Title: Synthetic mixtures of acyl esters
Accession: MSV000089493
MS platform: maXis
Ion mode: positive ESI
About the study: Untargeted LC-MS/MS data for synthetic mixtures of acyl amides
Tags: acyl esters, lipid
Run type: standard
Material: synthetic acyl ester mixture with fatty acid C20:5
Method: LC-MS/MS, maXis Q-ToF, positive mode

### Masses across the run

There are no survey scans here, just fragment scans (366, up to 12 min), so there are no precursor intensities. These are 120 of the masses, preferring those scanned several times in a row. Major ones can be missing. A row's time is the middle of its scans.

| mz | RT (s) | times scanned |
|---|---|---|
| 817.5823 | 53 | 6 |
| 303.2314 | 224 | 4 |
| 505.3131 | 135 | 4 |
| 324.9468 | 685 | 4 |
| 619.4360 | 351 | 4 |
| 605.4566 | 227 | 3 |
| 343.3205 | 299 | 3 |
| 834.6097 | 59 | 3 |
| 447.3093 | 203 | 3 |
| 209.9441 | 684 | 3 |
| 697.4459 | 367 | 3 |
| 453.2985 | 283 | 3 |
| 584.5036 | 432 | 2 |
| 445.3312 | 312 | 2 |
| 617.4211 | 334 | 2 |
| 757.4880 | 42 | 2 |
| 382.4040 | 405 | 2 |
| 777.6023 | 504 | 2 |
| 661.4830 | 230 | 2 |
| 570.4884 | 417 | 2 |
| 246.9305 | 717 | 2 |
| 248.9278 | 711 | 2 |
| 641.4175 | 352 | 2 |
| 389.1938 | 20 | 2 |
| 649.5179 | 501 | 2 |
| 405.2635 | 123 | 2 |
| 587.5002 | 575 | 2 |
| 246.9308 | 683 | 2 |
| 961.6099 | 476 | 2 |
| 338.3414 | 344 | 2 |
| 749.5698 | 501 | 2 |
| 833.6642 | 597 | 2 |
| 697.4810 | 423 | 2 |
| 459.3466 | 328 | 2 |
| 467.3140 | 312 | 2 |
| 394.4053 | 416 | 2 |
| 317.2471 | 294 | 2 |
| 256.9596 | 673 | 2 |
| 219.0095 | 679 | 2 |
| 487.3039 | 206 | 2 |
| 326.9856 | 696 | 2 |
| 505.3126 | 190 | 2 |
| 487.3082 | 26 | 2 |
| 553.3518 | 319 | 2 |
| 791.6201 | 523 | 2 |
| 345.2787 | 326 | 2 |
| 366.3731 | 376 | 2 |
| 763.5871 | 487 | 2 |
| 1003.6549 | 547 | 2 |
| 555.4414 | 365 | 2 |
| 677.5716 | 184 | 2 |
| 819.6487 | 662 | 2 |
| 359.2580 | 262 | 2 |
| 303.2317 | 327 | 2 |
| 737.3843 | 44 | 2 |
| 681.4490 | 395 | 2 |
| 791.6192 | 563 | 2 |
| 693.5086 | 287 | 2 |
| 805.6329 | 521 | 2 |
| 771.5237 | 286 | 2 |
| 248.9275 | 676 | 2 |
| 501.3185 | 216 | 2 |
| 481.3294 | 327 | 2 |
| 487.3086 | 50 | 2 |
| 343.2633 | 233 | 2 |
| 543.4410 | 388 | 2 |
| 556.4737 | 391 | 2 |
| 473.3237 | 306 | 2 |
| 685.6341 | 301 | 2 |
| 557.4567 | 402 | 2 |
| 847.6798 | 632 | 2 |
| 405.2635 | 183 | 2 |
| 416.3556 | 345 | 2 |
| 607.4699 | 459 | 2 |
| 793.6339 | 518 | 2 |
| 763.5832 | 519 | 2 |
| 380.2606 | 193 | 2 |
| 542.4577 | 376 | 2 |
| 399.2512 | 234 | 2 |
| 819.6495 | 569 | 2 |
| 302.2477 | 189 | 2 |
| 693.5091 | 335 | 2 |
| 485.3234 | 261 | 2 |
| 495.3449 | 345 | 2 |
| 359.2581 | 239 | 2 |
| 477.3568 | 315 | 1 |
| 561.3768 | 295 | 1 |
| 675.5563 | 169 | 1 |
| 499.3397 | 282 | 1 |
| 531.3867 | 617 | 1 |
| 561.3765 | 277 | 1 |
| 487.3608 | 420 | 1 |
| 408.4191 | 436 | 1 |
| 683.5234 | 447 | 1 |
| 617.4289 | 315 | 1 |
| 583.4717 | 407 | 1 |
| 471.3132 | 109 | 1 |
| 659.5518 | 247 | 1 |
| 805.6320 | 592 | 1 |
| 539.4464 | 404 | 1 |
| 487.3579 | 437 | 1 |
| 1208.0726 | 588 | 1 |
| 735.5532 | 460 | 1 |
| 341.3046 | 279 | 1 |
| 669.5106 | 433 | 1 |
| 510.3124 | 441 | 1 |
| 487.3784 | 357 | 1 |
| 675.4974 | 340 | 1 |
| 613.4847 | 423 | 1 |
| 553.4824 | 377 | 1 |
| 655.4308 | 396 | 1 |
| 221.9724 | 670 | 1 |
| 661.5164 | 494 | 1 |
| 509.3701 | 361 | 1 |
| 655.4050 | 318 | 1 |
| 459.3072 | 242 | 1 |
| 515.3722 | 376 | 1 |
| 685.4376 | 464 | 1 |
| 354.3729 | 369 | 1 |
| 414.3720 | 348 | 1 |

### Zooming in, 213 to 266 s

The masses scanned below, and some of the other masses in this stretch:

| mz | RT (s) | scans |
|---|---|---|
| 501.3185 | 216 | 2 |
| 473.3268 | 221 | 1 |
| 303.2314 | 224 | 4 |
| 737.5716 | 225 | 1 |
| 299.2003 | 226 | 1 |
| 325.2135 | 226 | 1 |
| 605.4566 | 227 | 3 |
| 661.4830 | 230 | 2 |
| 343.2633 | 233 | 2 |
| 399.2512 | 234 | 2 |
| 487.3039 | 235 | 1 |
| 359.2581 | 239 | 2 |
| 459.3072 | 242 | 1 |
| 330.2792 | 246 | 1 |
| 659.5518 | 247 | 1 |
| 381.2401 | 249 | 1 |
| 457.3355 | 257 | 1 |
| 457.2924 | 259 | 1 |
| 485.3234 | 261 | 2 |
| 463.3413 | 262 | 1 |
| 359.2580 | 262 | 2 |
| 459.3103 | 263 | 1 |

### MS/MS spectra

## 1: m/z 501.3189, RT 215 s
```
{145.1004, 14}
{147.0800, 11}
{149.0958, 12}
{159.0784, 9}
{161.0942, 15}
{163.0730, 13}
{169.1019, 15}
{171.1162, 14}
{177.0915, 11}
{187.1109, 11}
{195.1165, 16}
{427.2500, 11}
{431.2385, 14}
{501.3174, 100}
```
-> Ion formula probably C28H46NaO6+. Confidence 0.57.
Peaks: 501.3174: precursor; 431.2385: C23H36NaO6+ (loss of C5H10); 195.1165: C15H15+; 187.1109: C13H15O+; 177.0915: C11H13O2+; 171.1162: C13H15+; 163.0730: C8H12NaO2+; 161.0942: C9H14NaO+; 159.0784: C9H12NaO+; 149.0958: C10H13O+; 147.0800: C10H11O+

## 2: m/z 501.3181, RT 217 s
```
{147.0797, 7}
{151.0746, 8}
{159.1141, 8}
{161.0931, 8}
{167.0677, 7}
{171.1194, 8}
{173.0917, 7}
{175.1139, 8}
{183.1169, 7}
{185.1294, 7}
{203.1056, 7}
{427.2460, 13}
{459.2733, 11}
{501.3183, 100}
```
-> Ion formula probably C28H46NaO6+. Confidence 0.53.
Peaks: 501.3183: precursor; 427.2460: C24H36NaO5+ (loss of C4H10O); 203.1056: C13H15O2+; 183.1169: C14H15+; 167.0677: C7H12NaO3+; 161.0931: C9H14NaO+; 151.0746: C9H11O2+; 147.0797: C10H11O+

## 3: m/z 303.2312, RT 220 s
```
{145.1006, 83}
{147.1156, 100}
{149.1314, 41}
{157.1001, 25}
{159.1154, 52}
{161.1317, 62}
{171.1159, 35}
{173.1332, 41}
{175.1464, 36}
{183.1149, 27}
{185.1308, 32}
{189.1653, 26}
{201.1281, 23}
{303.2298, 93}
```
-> Ion formula probably C18H32NaO2+. This ion alone may not settle the call.

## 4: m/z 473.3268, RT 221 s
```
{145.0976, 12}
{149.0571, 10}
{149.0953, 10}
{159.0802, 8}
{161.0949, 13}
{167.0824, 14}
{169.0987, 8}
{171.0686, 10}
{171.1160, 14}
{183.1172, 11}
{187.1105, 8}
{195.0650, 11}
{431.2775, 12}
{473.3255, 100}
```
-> Ion formula probably C29H45O5+.

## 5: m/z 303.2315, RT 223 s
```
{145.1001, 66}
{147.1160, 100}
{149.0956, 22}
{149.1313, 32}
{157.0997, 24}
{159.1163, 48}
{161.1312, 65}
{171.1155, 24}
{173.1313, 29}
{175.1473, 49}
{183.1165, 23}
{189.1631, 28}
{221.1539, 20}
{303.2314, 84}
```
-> Composition C20H31O2+; not identified further. Confidence 1.00.
Peaks: 303.2314: precursor; 221.1539: C14H21O2+ (loss of C6H10); 189.1631: C14H21+; 175.1473: C13H19+; 173.1313: C13H17+; 171.1155: C13H15+; 161.1312: C12H17+; 159.1163: C12H15+; 149.1313: C11H17+; 149.0956: C10H13O+; 147.1160: C11H15+

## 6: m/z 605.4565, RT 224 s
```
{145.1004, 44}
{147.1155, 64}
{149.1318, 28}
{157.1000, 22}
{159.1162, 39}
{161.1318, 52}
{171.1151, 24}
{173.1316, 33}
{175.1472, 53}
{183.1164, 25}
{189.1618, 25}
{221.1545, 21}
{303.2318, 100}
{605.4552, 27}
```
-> Ion formula probably C40H61O4+. Confidence 0.89.
Peaks: 605.4552: precursor; 303.2318: C20H31O2+; 183.1164: C14H15+; 175.1472: C13H19+; 173.1316: C13H17+; 161.1318: C12H17+; 159.1162: C12H15+; 149.1318: C11H17+

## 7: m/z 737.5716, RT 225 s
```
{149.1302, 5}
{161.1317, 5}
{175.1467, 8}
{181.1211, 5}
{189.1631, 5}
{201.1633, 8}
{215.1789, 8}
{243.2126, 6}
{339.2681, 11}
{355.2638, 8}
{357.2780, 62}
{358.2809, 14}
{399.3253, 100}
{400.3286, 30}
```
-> Ion formula probably C47H77O6+. Confidence 0.58.
Peaks: 399.3253: C27H43O2+; 357.2780: C24H37O2+; 355.2638: C24H35O2+; 339.2681: C24H35O+; 215.1789: C16H23+; 201.1633: C15H21+; 189.1631: C14H21+; 181.1211: C11H17O2+; 161.1317: C12H17+

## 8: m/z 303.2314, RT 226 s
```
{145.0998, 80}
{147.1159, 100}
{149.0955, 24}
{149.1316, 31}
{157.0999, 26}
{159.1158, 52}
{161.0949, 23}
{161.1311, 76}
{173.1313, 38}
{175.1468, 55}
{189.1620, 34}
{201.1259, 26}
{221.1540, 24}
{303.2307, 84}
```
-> Composition C20H31O2+; not identified further. Confidence 1.00.
Peaks: 303.2307: precursor; 221.1540: C14H21O2+ (loss of C6H10); 173.1313: C13H17+; 161.0949: C11H13O+; 159.1158: C12H15+; 149.1316: C11H17+; 149.0955: C10H13O+; 147.1159: C11H15+

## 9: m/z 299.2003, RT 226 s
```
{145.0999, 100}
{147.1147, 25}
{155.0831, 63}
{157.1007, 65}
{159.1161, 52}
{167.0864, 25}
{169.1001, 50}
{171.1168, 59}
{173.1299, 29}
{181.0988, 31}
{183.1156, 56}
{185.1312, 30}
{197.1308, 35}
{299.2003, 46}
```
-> Composition C20H27O2+; not identified further.

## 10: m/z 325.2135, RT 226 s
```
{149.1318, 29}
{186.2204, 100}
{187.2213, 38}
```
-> Composition C20H30NaO2+; not identified further. This ion alone may not settle the call. Some main peaks are unassigned, so the spectrum may be mixed.

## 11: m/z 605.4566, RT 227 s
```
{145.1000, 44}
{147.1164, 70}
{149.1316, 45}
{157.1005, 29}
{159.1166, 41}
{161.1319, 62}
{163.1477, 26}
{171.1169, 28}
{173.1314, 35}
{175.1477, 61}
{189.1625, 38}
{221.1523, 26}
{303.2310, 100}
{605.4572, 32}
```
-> Ion formula probably C40H61O4+. Confidence 0.89.
Peaks: 605.4572: precursor; 303.2310: C20H31O2+; 221.1523: C14H21O2+; 189.1625: C14H21+; 175.1477: C13H19+; 173.1314: C13H17+; 171.1169: C13H15+; 163.1477: C12H19+; 161.1319: C12H17+; 159.1166: C12H15+; 149.1316: C11H17+; 147.1164: C11H15+

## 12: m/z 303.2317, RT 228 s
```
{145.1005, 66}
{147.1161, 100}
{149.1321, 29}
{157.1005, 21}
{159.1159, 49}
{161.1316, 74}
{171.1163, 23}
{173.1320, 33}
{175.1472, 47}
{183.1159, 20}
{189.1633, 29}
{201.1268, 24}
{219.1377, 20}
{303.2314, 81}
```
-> Composition C20H31O2+; not identified further. Confidence 1.00.
Peaks: 303.2314: precursor; 219.1377: C14H19O2+ (loss of C6H12); 201.1268: C14H17O+; 189.1633: C14H21+; 175.1472: C13H19+; 173.1320: C13H17+; 171.1163: C13H15+; 161.1316: C12H17+; 159.1159: C12H15+; 149.1321: C11H17+; 147.1161: C11H15+

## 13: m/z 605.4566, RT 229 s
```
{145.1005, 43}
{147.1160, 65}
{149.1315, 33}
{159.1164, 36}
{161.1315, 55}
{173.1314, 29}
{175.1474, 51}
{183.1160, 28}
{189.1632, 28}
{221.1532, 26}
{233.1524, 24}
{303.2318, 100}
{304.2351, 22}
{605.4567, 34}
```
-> Ion formula probably C40H61O4+. Confidence 0.89.
Peaks: 605.4567: precursor; 303.2318: C20H31O2+; 233.1524: C15H21O2+; 221.1532: C14H21O2+; 189.1632: C14H21+; 183.1160: C14H15+; 175.1474: C13H19+; 173.1314: C13H17+; 161.1315: C12H17+; 159.1164: C12H15+; 149.1315: C11H17+; 147.1160: C11H15+

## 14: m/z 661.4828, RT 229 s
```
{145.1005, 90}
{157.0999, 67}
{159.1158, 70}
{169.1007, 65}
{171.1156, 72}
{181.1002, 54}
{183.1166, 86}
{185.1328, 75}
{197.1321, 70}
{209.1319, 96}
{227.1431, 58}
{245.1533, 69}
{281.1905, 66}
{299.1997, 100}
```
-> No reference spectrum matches. No formula scored well. Low-mass fragments fit 159.1158 C12H15+.

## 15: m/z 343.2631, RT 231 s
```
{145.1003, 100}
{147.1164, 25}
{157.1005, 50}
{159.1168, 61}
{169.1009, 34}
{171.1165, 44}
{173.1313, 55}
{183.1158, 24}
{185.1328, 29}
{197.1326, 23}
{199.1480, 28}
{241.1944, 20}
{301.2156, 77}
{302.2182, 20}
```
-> Composition C23H35O2+; not identified further. Confidence 0.92.
Peaks: 301.2156: C20H29O2+ (loss of C3H6); 241.1944: C18H25+; 199.1480: C15H19+; 197.1326: C15H17+; 185.1328: C14H17+; 183.1158: C14H15+; 173.1313: C13H17+; 171.1165: C13H15+; 159.1168: C12H15+; 147.1164: C11H15+

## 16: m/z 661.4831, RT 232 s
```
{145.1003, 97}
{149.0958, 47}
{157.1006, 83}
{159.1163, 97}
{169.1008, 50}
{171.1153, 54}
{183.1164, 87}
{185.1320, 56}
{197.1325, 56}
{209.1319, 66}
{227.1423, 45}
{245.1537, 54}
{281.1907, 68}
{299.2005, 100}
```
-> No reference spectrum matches. Candidate ion formulas, none certain: C43H65O5+ 0.70. If right, neutral C43H64O5, [M+H]+. Under C43H65O5+: peaks explained: 299.2005 C20H27O2+, 281.1907 C20H25O+, 245.1537 C16H21O2+, 227.1423 C16H19O+, 209.1319 C16H17+, 197.1325 C15H17+, 185.1320 C14H17+, 183.1164 C14H15+, 159.1163 C12H15+, 149.0958 C10H13O+.

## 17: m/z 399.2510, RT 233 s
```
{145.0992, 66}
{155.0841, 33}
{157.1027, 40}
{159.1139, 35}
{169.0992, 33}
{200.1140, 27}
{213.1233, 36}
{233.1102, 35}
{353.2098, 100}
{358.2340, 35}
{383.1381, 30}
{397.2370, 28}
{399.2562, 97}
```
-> Ion formula probably C23H36NaO4+.

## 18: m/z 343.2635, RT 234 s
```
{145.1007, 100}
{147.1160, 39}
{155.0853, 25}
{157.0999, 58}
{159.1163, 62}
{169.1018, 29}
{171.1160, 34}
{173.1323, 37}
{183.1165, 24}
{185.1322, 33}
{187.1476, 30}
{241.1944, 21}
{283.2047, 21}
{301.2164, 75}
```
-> Composition C23H35O2+; not identified further. Confidence 0.92.
Peaks: 301.2164: C20H29O2+ (loss of C3H6); 283.2047: C20H27O+ (loss of C3H8O); 241.1944: C18H25+; 187.1476: C14H19+; 185.1322: C14H17+; 183.1165: C14H15+; 173.1323: C13H17+; 171.1160: C13H15+; 159.1163: C12H15+; 155.0853: C12H11+; 147.1160: C11H15+

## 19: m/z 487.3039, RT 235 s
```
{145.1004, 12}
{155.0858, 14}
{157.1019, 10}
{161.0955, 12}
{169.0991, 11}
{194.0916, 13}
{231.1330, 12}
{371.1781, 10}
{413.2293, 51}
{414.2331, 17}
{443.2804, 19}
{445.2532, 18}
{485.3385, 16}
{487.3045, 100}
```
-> Ion formula probably C27H44NaO6+.

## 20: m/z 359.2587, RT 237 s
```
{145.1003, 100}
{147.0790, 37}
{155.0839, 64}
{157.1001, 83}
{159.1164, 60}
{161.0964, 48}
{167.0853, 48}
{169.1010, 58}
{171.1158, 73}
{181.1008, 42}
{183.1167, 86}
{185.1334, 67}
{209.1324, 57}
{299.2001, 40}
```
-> Composition C23H35O3+; not identified further. Confidence 0.99.
Peaks: 299.2001: C20H27O2+ (loss of C3H8O); 183.1167: C14H15+; 181.1008: C14H13+; 171.1158: C13H15+; 167.0853: C13H11+; 161.0964: C11H13O+; 159.1164: C12H15+

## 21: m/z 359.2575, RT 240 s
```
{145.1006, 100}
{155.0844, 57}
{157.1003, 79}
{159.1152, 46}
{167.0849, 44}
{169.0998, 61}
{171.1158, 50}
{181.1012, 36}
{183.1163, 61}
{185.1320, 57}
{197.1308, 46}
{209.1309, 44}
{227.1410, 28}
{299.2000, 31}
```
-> Composition C23H35O3+; not identified further. Confidence 0.99.
Peaks: 299.2000: C20H27O2+ (loss of C3H8O); 185.1320: C14H17+; 183.1163: C14H15+; 181.1012: C14H13+; 171.1158: C13H15+; 167.0849: C13H11+; 155.0844: C12H11+

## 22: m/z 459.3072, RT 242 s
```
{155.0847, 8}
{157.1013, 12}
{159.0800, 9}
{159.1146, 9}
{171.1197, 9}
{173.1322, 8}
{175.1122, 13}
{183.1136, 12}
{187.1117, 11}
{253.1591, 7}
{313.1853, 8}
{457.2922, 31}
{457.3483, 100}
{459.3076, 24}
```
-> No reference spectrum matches. No formula scored well. Low-mass fragments fit 173.1322 C13H17+, 155.0847 C12H11+.

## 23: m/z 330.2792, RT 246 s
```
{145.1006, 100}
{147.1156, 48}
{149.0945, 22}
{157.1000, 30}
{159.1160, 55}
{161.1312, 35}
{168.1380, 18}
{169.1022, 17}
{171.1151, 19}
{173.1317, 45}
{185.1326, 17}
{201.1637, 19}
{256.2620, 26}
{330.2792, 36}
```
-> Ion formula probably C22H36NO+. Confidence 0.89.
Possible structures for C22H35NO [M+H]+ (probability): CC12CCC(O)CC1=CCC1C2CCC2(C)C(C3CCN3)CCC12: 0.12; CCC12CCC3C(CC=C4CCCCC43C)C1CCC2NC(C)=O: 0.08; CC1C2CCC3C4CC=C5CC(O)CCC5(C)C4CCC32CN1C: 0.07; CC12CCC(O)CC1=CCC1C2CCC2(C)C(NC3CC3)CCC12: 0.06; something else: 0.67
Peaks: 330.2792: precursor; 201.1637: C15H21+; 185.1326: C14H17+; 173.1317: C13H17+; 168.1380: C10H18NO+; 161.1312: C12H17+; 159.1160: C12H15+; 147.1156: C11H15+

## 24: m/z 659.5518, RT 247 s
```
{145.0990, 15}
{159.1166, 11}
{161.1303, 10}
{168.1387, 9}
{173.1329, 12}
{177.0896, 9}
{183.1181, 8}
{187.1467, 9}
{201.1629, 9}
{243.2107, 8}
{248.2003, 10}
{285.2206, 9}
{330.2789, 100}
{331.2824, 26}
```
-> Possibly a dimer of the ion at 330.2789. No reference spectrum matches. No formula scored well. Low-mass fragments fit 173.1329 C13H17+, 168.1387 C10H18NO+, 159.1166 C12H15+.

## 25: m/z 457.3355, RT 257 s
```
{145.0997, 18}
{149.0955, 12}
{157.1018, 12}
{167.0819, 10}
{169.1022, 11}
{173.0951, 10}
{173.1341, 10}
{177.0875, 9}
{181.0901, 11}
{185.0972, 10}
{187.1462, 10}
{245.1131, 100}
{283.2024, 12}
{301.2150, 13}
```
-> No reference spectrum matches. No formula scored well.

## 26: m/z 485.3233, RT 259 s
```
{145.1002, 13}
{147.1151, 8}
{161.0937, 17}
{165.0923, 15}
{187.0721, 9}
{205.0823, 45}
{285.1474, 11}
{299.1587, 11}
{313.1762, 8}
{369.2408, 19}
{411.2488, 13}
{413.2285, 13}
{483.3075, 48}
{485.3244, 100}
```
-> Composition C28H46NaO5+; not identified further. This ion alone may not settle the call. Confidence 0.92.
Peaks: 485.3244: precursor; 413.2285: C23H34NaO5+ (loss of C5H12); 411.2488: C24H36NaO4+ (loss of C4H10O); 369.2408: C22H34NaO3+; 313.1762: C18H26NaO3+; 205.0823: C10H14NaO3+; 187.0721: C10H12NaO2+; 161.0937: C9H14NaO+

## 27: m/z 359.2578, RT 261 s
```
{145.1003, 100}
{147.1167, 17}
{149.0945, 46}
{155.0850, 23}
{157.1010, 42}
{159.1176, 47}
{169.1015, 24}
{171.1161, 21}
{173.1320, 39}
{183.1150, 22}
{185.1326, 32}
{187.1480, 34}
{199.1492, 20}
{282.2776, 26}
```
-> Tentatively the lipid FA 22:6;O methyl ester (C23H34O3, [M+H]+). Confidence 0.56.
Peaks: 187.1480: C14H19+; 185.1326: C14H17+; 173.1320: C13H17+; 171.1161: C13H15+; 155.0850: C12H11+; 147.1167: C11H15+

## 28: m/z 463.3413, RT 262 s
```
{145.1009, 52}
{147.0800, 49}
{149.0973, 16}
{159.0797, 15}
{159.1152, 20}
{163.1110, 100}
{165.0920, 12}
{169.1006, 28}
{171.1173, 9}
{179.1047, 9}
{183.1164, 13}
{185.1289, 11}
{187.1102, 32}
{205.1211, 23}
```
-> Composition C28H47O5+; not identified further. Confidence 0.94.
Peaks: 205.1211: C13H17O2+; 183.1164: C14H15+; 171.1173: C13H15+; 163.1110: C11H15O+; 159.0797: C11H11O+; 147.0800: C10H11O+

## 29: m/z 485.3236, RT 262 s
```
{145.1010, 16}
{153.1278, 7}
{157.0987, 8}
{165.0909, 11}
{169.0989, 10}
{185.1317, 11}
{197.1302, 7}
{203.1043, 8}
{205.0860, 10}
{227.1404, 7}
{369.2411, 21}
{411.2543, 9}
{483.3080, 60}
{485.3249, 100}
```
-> Ion formula probably C28H46NaO5+. Confidence 0.55.
Peaks: 485.3249: precursor; 227.1404: C14H20NaO+; 205.0860: C12H13O3+; 203.1043: C11H16NaO2+; 185.1317: C14H17+; 165.0909: C10H13O2+; 153.1278: C10H17O+

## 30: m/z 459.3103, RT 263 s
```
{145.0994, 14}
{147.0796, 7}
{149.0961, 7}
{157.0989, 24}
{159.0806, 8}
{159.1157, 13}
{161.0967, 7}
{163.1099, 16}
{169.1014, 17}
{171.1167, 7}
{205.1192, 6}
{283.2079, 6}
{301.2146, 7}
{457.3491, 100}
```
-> Ion formula probably C28H43O5+. Some main peaks are unassigned, so the spectrum may be mixed.

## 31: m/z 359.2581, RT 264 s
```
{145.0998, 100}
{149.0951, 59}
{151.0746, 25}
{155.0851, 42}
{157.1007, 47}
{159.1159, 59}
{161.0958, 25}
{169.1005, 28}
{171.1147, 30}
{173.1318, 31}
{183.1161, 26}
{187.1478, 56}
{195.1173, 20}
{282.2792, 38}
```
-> Composition C23H35O3+; not identified further. Confidence 0.99.
Peaks: 195.1173: C15H15+; 187.1478: C14H19+; 183.1161: C14H15+; 173.1318: C13H17+; 161.0958: C11H13O+; 159.1159: C12H15+; 155.0851: C12H11+; 151.0746: C9H11O2+; 149.0951: C10H13O+

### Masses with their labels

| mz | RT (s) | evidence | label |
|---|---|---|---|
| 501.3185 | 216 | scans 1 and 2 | tentatively C28H46NaO6+ |
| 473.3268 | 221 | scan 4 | tentatively C29H45O5+ |
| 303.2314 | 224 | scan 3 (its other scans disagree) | tentatively C18H32NaO2+ |
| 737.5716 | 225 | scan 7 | tentatively C47H77O6+ |
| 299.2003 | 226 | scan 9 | probably C20H27O2+ |
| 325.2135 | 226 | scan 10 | probably C20H30NaO2+ (the spectrum may be mixed) |
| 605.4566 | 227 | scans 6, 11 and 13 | tentatively C40H61O4+ |
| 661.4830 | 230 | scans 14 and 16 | unassigned |
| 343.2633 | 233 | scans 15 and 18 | C23H35O2+ |
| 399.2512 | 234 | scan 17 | tentatively C23H36NaO4+ |
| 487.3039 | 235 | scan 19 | tentatively C27H44NaO6+ |
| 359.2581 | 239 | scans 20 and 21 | C23H35O3+ |
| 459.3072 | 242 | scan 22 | unassigned |
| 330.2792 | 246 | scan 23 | tentatively C22H36NO+ |
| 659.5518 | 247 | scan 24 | unassigned |
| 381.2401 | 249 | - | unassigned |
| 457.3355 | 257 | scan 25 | unassigned |
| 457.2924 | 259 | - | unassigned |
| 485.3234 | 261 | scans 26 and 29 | probably C28H46NaO5+ |
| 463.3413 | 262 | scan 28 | C28H47O5+ |
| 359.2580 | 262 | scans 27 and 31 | tentatively FA 22:6;O methyl ester, C23H34O3 [M+H]+ |
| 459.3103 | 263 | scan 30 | tentatively C28H43O5+ (the spectrum may be mixed) |